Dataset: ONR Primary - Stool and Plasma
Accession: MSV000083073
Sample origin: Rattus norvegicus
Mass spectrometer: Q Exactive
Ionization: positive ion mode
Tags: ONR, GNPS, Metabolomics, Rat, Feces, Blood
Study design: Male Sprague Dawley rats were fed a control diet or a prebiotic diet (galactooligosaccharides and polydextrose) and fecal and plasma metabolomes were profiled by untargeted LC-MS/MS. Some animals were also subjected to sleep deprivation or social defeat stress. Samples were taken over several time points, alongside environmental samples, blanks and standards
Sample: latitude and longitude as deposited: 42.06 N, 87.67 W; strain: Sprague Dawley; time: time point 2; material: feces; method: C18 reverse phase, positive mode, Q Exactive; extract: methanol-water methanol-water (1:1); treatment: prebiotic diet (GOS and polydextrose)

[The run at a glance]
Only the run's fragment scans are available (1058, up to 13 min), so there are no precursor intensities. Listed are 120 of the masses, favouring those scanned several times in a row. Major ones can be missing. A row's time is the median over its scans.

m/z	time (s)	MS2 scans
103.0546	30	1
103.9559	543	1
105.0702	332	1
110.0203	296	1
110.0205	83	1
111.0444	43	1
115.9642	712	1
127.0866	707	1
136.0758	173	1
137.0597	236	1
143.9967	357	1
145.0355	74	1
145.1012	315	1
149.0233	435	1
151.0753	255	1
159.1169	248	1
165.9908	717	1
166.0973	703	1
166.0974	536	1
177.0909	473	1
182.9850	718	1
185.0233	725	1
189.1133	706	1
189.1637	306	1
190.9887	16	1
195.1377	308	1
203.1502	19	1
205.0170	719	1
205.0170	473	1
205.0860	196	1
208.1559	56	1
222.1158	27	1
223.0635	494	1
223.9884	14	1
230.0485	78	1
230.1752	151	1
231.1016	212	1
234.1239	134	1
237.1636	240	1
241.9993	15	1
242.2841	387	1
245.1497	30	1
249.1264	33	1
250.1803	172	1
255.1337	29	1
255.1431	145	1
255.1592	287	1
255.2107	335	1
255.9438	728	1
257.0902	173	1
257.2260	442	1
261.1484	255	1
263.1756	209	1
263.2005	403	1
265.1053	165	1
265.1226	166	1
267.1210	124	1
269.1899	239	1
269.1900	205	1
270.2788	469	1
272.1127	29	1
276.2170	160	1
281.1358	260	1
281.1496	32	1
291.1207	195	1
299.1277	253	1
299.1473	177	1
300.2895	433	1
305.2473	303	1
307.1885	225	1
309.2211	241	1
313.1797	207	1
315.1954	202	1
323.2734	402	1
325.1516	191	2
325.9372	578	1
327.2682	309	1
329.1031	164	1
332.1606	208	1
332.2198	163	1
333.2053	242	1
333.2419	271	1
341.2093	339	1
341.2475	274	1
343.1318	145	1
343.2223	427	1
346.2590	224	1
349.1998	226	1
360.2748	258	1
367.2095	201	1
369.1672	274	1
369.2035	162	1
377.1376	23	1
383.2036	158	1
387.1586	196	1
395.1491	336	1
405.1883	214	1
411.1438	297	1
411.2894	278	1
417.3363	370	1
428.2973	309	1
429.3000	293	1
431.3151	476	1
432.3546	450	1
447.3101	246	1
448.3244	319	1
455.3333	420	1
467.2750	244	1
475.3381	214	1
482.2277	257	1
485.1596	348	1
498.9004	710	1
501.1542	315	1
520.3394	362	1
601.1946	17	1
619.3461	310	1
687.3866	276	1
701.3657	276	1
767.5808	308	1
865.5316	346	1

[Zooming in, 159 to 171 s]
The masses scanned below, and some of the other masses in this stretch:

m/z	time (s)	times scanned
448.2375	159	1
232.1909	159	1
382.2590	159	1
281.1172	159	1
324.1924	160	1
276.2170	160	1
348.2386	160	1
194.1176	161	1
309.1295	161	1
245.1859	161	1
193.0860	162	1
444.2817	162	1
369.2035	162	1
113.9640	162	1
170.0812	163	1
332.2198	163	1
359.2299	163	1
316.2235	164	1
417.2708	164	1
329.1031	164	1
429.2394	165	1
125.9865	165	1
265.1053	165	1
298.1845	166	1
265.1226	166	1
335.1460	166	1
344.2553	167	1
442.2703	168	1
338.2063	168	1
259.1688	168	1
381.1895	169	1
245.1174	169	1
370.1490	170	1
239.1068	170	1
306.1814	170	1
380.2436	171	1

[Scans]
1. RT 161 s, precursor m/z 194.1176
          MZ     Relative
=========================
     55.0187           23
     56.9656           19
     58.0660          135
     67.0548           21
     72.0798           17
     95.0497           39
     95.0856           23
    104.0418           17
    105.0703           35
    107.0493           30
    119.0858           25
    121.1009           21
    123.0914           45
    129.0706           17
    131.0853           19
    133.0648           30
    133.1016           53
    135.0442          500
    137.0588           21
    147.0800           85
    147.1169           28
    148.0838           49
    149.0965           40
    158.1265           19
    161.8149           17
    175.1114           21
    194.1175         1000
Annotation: The ion is C11H16NO2+. Confidence 1.00.
Assigned peaks:
  55.0187 C3H3O+
  67.0548 C5H7+
  95.0497 C6H7O+ (C5H9NO lost)
  95.0856 C7H11+ (C4H5NO2 lost)
  105.0703 C8H9+ (C3H7NO2 lost)
  107.0493 C7H7O+ (C4H9NO lost)
  119.0858 C9H11+ (C2H5NO2 lost)
  121.1009 C9H13+ (C2H3NO2 lost)
  133.0648 C9H9O+ (C2H7NO lost)
  133.1016 C10H13+ (CH3NO2 lost)
  135.0442 C8H7O2+ (C3H9N lost)
  147.0800 C10H11O+ (CH5NO lost)
  149.0965 C10H13O+ (CH3NO lost)
  194.1175 precursor

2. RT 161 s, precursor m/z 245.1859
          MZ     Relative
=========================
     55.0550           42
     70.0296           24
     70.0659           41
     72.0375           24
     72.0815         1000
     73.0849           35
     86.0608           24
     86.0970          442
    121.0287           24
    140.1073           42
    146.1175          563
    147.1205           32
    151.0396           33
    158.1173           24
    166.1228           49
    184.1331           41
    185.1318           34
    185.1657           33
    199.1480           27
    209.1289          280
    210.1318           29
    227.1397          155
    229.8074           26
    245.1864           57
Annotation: Tentatively Isoleucylisoleucine, CCC(C)C(N)C(=O)NC(C(=O)O)C(C)CC or a related isomer (C12H24N2O3, [M+H]+). Confidence 0.57. Likely class: Carboxylic acids and derivatives.
Assigned peaks:
  55.0550 C4H7+
  70.0659 C4H8N+
  72.0815 C4H10N+
  86.0970 C5H12N+
  140.1073 C8H14NO+
  146.1175 C7H16NO2+ (C5H9NO lost)
  166.1228 C10H16NO+
  184.1331 C10H18NO2+ (C2H7NO lost)
  245.1864 precursor

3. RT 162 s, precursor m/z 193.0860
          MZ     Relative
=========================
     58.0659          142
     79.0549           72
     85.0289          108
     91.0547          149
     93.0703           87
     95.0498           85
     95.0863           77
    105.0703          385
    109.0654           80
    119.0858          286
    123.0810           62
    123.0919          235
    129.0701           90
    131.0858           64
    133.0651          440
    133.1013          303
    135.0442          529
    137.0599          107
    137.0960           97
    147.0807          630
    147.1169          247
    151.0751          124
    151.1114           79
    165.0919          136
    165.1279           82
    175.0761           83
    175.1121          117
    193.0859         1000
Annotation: The ion is C11H13O3+. Confidence 1.00.
Assigned peaks:
  79.0549 C6H7+
  85.0289 C4H5O2+
  91.0547 C7H7+
  93.0703 C7H9+
  95.0498 C6H7O+ (C5H6O2 lost)
  95.0863 C7H11+ (C4H2O3 lost)
  105.0703 C8H9+ (C3H4O3 lost)
  109.0654 C7H9O+ (C4H4O2 lost)
  119.0858 C9H11+ (C2H2O3 lost)
  123.0810 C8H11O+ (C3H2O2 lost)
  129.0701 C10H9+ (CH2O2 + H2O lost)
  131.0858 C10H11+ (CH2O3 lost)
  133.0651 C9H9O+ (C2H4O2 lost)
  135.0442 C8H7O2+ (C3H6O lost)
  137.0599 C8H9O2+ (C3H4O lost)
  137.0960 C9H13O+ (C2O2 lost)
  147.0807 C10H11O+ (CH2O2 lost)
  151.0751 C9H11O2+ (C2H2O lost)
  165.0919 C10H13O2+ (CO lost)
  175.0761 C11H11O2+ (H2O lost)
  193.0859 precursor

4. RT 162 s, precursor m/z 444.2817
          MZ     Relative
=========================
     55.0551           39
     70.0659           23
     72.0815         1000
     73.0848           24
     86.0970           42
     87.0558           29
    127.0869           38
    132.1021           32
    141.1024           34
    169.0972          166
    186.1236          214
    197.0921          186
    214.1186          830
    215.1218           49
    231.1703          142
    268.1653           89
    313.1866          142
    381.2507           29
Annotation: Likely formula C20H37N5O6 ([M+H]+, ion C20H38N5O6+). Confidence 0.96.
Assigned peaks:
  72.0815 C4H10N+
  86.0970 C5H12N+
  169.0972 C8H13N2O2+
  186.1236 C8H16N3O2+
  197.0921 C9H13N2O3+
  214.1186 C9H16N3O3+
  231.1703 C11H23N2O3+
  268.1653 C13H22N3O3+
  313.1866 C14H25N4O4+

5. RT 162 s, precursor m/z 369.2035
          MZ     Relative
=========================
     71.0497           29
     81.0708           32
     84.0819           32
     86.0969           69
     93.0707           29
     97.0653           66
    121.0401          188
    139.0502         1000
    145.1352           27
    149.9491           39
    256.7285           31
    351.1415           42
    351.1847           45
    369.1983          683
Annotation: Small ions: 139.0502 C6H7N2O2+, 97.0653 C6H9O+, 86.0969 C5H12N+. Formula candidates: C19H25N6O2+, score 0.12. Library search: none.

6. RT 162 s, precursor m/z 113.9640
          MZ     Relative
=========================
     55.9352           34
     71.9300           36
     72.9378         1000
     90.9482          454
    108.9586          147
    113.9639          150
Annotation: Likely iron adduct ion: FeC2H4NO+. Confidence 0.97.

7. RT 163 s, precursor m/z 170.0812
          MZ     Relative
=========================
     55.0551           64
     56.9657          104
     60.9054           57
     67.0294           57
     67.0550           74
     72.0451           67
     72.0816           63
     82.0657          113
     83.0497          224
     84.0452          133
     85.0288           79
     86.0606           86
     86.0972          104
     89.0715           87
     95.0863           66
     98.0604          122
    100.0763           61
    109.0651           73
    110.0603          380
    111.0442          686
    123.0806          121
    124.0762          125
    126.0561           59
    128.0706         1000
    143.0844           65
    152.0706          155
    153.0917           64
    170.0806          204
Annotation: The ion is C8H12NO3+. Confidence 1.00.
Assigned peaks:
  55.0551 C4H7+
  67.0550 C5H7+
  72.0451 C3H6NO+ (C5H6O2 lost)
  72.0816 C4H10N+ (C4H2O3 lost)
  82.0657 C5H8N+ (C3H4O3 lost)
  83.0497 C5H7O+ (C3H5NO2 lost)
  84.0452 C4H6NO+ (C4H6O2 lost)
  85.0288 C4H5O2+ (C4H7NO lost)
  86.0606 C4H8NO+ (C4H4O2 lost)
  86.0972 C5H12N+ (C3O3 lost)
  95.0863 C7H11+ (CHNO3 lost)
  98.0604 C5H8NO+ (C3H4O2 lost)
  100.0763 C5H10NO+ (C3H2O2 lost)
  109.0651 C7H9O+ (CH3NO2 lost)
  110.0603 C6H8NO+ (C2H4O2 lost)
  111.0442 C6H7O2+ (C2H5NO lost)
  124.0762 C7H10NO+ (CH2O2 lost)
  126.0561 C6H8NO2+ (C2H4O lost)
  128.0706 C6H10NO2+ (C2H2O lost)
  152.0706 C8H10NO2+ (H2O lost)
  170.0806 precursor

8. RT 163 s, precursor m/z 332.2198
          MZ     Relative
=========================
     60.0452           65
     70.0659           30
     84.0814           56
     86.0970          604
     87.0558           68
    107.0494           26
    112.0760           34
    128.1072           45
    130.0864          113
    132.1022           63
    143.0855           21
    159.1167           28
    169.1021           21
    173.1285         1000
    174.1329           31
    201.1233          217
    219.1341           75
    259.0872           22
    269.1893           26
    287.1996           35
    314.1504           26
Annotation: Small ions: 173.1285 C8H17N2O2+, 132.1022 C6H14NO2+, 130.0864 C6H12NO2+, 87.0558 C3H7N2O+, 86.0970 C5H12N+, 84.0814 C5H10N+. Possible markers: 86.0970 (leucine or isoleucine immonium). No formula scored well. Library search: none.

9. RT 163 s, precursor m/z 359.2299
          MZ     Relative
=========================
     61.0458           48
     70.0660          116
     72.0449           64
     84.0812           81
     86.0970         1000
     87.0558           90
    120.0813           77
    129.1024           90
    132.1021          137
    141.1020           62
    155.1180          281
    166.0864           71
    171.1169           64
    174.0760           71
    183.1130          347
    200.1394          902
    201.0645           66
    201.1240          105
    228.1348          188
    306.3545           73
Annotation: Tentatively Asn-Leu-Ile, CCC(C)C(NC(=O)C(CC(C)C)NC(=O)C(N)CC(N)=O)C(=O)O or a related isomer (C16H30N4O5, [M+H]+). Confidence 0.52. Likely class: Polypeptides.
Assigned peaks:
  70.0660 C4H8N+
  72.0449 C3H6NO+
  84.0812 C5H10N+
  86.0970 C5H12N+
  87.0558 C3H7N2O+
  120.0813 C8H10N+
  129.1024 C6H13N2O+
  132.1021 C6H14NO2+
  141.1020 C7H13N2O+
  155.1180 C8H15N2O+
  166.0864 C9H12NO2+
  171.1169 C13H15+
  174.0760 C7H12NO4+
  183.1130 C9H15N2O2+
  200.1394 C9H18N3O2+
  201.1240 C9H17N2O3+
  228.1348 C10H18N3O3+

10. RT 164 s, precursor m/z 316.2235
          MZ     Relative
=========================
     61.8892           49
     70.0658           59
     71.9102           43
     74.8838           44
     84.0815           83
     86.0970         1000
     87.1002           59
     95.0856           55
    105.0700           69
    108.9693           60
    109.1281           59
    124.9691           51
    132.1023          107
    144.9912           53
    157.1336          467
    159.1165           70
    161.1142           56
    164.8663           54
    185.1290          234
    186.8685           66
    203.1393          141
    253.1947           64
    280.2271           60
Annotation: Likely formula C15H29N3O4 ([M+H]+, ion C15H30N3O4+). Confidence 0.95.
Assigned peaks:
  70.0658 C4H8N+
  84.0815 C5H10N+
  86.0970 C5H12N+
  95.0856 C7H11+
  105.0700 C8H9+
  132.1023 C6H14NO2+
  157.1336 C8H17N2O+
  159.1165 C12H15+
  185.1290 C9H17N2O2+
  203.1393 C9H19N2O3+
Candidates for C15H29N3O4 [M+H]+, with the chance of each:
  Leu-Ala-Leu, CC(C)CC(N)C(=O)NC(C)C(=O)NC(CC(C)C)C(=O)O (0.13)
  something else (0.87)

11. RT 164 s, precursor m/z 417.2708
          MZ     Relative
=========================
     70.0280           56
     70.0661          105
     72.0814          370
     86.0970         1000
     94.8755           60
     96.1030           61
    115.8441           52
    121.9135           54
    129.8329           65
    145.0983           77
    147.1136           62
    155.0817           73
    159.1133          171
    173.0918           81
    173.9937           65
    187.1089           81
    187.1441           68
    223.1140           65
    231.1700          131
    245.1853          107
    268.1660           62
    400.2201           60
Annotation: Likely formula C19H36N4O6 ([M+H]+, ion C19H37N4O6+). Confidence 0.95. Likely class: Polypeptides.
Assigned peaks:
  70.0280 C3H4NO+
  70.0661 C4H8N+
  72.0814 C4H10N+
  86.0970 C5H12N+
  145.0983 C6H13N2O2+
  147.1136 C6H15N2O2+
  155.0817 C7H11N2O2+
  159.1133 C7H15N2O2+
  173.0918 C7H13N2O3+
  187.1089 C8H15N2O3+
  187.1441 C9H19N2O2+
  231.1700 C11H23N2O3+
  268.1660 C13H22N3O3+
Candidates for C19H36N4O6 [M+H]+, with the chance of each:
  CCC(C)C(NC(=O)C(CC(C)C)NC(=O)C(NC(=O)C(C)N)C(C)O)C(=O)O (in silico) (0.07)
  CCC(C)C(NC(=O)C(NC(=O)C(C)N)C(C)O)C(=O)NC(CC(C)C)C(=O)O (in silico) (0.04)
  CCC(C)C(NC(=O)C(NC(=O)C(NC(=O)C(C)N)C(C)O)C(C)CC)C(=O)O (in silico) (0.03)
  something else (0.86)

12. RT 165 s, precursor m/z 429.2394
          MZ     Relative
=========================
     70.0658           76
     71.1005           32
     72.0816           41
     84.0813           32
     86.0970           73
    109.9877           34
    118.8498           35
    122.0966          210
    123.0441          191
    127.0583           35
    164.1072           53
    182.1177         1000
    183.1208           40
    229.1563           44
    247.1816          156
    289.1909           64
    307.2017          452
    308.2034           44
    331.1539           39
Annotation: Small ions: 164.1072 C10H14NO+, 123.0441 C7H7O2+, 122.0966 C8H12N+, 86.0970 C5H12N+, 70.0658 C4H8N+. Formula candidates: C24H33N2O5+, score 0.19. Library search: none.

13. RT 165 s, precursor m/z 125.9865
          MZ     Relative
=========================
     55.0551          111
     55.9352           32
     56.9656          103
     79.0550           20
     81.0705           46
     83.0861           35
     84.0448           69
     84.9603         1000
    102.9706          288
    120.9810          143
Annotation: Likely calcium adduct ion: CaC3H4NO2+. Confidence 0.65.

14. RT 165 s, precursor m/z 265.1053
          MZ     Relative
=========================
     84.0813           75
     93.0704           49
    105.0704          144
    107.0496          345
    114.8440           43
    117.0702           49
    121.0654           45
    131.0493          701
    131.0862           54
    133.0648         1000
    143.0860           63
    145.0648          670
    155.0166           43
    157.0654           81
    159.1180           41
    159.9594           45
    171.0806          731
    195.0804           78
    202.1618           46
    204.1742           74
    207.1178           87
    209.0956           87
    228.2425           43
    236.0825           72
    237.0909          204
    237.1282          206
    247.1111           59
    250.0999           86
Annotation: Tentative composition C12H18NaO5+. A better scan would help confirm this. Confidence 0.61.
Assigned peaks:
  93.0704 C7H9+
  105.0704 C8H9+
  107.0496 C7H7O+
  117.0702 C9H9+
  121.0654 C8H9O+
  131.0493 C9H7O+
  131.0862 C10H11+
  133.0648 C9H9O+
  143.0860 C11H11+
  145.0648 C10H9O+
  157.0654 C11H9O+
  171.0806 C12H11O+

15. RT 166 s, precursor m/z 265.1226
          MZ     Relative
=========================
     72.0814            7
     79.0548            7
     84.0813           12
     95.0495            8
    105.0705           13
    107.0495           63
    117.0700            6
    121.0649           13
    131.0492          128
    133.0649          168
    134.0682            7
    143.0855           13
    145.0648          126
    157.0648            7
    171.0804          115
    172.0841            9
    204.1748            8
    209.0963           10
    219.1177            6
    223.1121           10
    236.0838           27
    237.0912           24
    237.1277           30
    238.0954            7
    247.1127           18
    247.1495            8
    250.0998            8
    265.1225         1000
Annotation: The ion is C18H17O2+. Confidence 1.00.
Assigned peaks:
  79.0548 C6H7+
  95.0495 C6H7O+
  105.0705 C8H9+
  107.0495 C7H7O+
  121.0649 C8H9O+
  131.0492 C9H7O+
  133.0649 C9H9O+
  143.0855 C11H11+
  145.0648 C10H9O+
  171.0804 C12H11O+ (C6H6O lost)
  209.0963 C15H13O+ (C3H4O lost)
  223.1121 C16H15O+ (C2H2O lost)
  236.0838 C16H12O2+•
  237.0912 C16H13O2+ (C2H4 lost)
  237.1277 C17H17O+ (CO lost)
  247.1127 C18H15O+ (H2O lost)
  265.1225 precursor

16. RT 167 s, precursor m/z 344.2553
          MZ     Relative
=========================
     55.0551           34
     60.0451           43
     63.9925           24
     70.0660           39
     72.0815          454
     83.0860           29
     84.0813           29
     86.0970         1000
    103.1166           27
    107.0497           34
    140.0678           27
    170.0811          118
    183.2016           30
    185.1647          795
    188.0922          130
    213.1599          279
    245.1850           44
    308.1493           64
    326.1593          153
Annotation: Likely formula C17H33N3O4 ([M+H]+, ion C17H34N3O4+). Confidence 0.96. Likely class: Polypeptides.
Assigned peaks:
  60.0451 C2H6NO+
  72.0815 C4H10N+
  86.0970 C5H12N+
  170.0811 C8H12NO3+
  185.1647 C10H21N2O+
  188.0922 C8H14NO4+
  213.1599 C11H21N2O2+
Candidates for C17H33N3O4 [M+H]+, with the chance of each:
  Val-Ile-Ile, CCC(C)C(NC(=O)C(NC(=O)C(N)C(C)C)C(C)CC)C(=O)O (0.06)
  Val-Ile-Leu, CCC(C)C(NC(=O)C(N)C(C)C)C(=O)NC(CC(C)C)C(=O)O (0.04)
  Val-Leu-Ile, CCC(C)C(NC(=O)C(CC(C)C)NC(=O)C(N)C(C)C)C(=O)O (0.03)
  something else (0.87)

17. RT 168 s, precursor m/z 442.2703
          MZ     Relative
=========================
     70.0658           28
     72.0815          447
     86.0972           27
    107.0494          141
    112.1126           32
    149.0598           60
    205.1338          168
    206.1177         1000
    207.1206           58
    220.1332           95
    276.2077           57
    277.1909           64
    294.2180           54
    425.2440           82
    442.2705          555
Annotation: Likely formula C25H35N3O4 ([M+H]+, ion C25H36N3O4+). Confidence 0.96. Likely class: Phenols.
Assigned peaks:
  72.0815 C4H10N+
  107.0494 C7H7O+
  149.0598 C9H9O2+
  205.1338 C12H17N2O+
  206.1177 C12H16NO2+
  220.1332 C13H18NO2+
  276.2077 C16H26N3O+
  277.1909 C16H25N2O2+
  294.2180 C16H28N3O2+
  425.2440 C25H33N2O4+ (NH3 lost)
  442.2705 precursor
Candidates for C25H35N3O4 [M+H]+, with the chance of each:
  NCCCCN(CCCNC(=O)CCc1ccc(O)cc1)C(=O)CCc1ccc(O)cc1 (in silico) (0.17)
  O=C(CCc1ccc(O)cc1)NCCCCNCCCNC(=O)CCc1ccc(O)cc1 (in silico) (0.03)
  something else (0.80)

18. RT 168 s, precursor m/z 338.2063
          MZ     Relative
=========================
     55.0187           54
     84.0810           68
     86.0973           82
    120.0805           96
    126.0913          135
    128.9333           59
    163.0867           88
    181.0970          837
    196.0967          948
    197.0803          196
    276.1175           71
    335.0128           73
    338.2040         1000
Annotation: Appears at about the same time as scan 10, and together they fit one molecule, C15H29N3O4, as [M+H]+ there and [M+Na]+ here. Without that clue: Small ions: 126.0913 C7H12NO+, 120.0805 C8H10N+, 84.0810 C5H10N+. Formula candidates: C17H28N3O4+, score 0.22. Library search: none.

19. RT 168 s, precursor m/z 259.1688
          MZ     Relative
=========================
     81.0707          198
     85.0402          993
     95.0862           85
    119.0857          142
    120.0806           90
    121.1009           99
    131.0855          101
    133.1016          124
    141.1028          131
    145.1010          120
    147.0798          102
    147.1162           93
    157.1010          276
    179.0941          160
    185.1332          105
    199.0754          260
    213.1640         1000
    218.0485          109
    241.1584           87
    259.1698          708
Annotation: The ion is C17H23O2+. Confidence 0.94.
Assigned peaks:
  81.0707 C6H9+
  95.0862 C7H11+
  119.0857 C9H11+
  121.1009 C9H13+
  131.0855 C10H11+
  133.1016 C10H13+
  145.1010 C11H13+
  147.0798 C10H11O+
  147.1162 C11H15+
  157.1010 C12H13+
  185.1332 C14H17+ (C3H6O2 lost)
  213.1640 C16H21+ (CH2O2 lost)
  241.1584 C17H21O+ (H2O lost)
  259.1698 precursor

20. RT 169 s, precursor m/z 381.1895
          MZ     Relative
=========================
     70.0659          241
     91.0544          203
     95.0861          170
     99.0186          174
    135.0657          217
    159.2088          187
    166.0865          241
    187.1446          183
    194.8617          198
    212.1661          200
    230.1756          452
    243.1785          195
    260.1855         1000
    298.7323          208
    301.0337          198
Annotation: Small ions: 135.0657 C5H11O4+, 99.0186 C3H3N2O2+, 95.0861 C7H11+, 91.0544 C7H7+. Possible markers: 91.0544 (benzyl or tropylium). No formula scored well. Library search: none.

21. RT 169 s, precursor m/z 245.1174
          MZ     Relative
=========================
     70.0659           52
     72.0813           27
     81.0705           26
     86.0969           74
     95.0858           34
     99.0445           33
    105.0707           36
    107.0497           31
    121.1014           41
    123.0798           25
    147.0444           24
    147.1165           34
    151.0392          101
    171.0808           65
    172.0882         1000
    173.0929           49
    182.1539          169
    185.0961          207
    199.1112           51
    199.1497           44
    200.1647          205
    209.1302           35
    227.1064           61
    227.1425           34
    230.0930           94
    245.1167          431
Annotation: Likely formula C15H16O3 ([M+H]+, ion C15H17O3+). Confidence 0.86.
Assigned peaks:
  121.1014 C9H13+
  151.0392 C8H7O3+ (C7H10 lost)
  171.0808 C12H11O+ (C3H6O2 lost)
  172.0882 C12H12O+•
  185.0961 C13H13O+ (C2H4O2 lost)
  199.1112 C14H15O+ (CH2O2 lost)
  227.1064 C15H15O2+ (H2O lost)
  245.1167 precursor

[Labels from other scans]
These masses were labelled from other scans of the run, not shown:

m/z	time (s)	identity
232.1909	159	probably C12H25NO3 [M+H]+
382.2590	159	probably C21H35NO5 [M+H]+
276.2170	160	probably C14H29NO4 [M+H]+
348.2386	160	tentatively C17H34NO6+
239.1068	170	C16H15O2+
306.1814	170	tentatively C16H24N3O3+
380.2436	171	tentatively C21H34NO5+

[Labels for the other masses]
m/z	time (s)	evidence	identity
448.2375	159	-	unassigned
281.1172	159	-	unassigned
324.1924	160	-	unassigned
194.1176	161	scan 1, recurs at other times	C11H16NO2+ (perhaps background, or a peak's tail)
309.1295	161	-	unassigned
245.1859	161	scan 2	tentatively Isoleucylisoleucine or an isomer, C12H24N2O3 [M+H]+
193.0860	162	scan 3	C11H13O3+
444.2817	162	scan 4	probably C20H37N5O6 [M+H]+
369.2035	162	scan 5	unassigned
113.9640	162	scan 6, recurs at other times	probably an iron adduct ion (perhaps background, or a peak's tail)
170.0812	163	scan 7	C8H12NO3+
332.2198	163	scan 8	unassigned
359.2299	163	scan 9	tentatively Asn-Leu-Ile or an isomer, C16H30N4O5 [M+H]+
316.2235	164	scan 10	probably C15H29N3O4 [M+H]+
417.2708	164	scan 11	probably C19H36N4O6 [M+H]+
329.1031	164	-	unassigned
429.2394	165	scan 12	unassigned
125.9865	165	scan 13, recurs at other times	probably a calcium adduct ion (perhaps background, or a peak's tail)
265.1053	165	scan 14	tentatively C12H18NaO5+
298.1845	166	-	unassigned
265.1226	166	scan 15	C18H17O2+
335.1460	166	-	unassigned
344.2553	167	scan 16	probably C17H33N3O4 [M+H]+
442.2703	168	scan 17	probably C25H35N3O4 [M+H]+
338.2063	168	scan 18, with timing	probably [M+Na]+ of the molecule that gives 316.2235 (C15H29N3O4)
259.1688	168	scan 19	C17H23O2+
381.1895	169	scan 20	unassigned
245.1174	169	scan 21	probably C15H16O3 [M+H]+
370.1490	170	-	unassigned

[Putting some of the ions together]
- At 164 s, 2 masses probably come from one molecule, C15H29N3O4: 316.2235 [M+H]+ and 338.2063 [M+Na]+.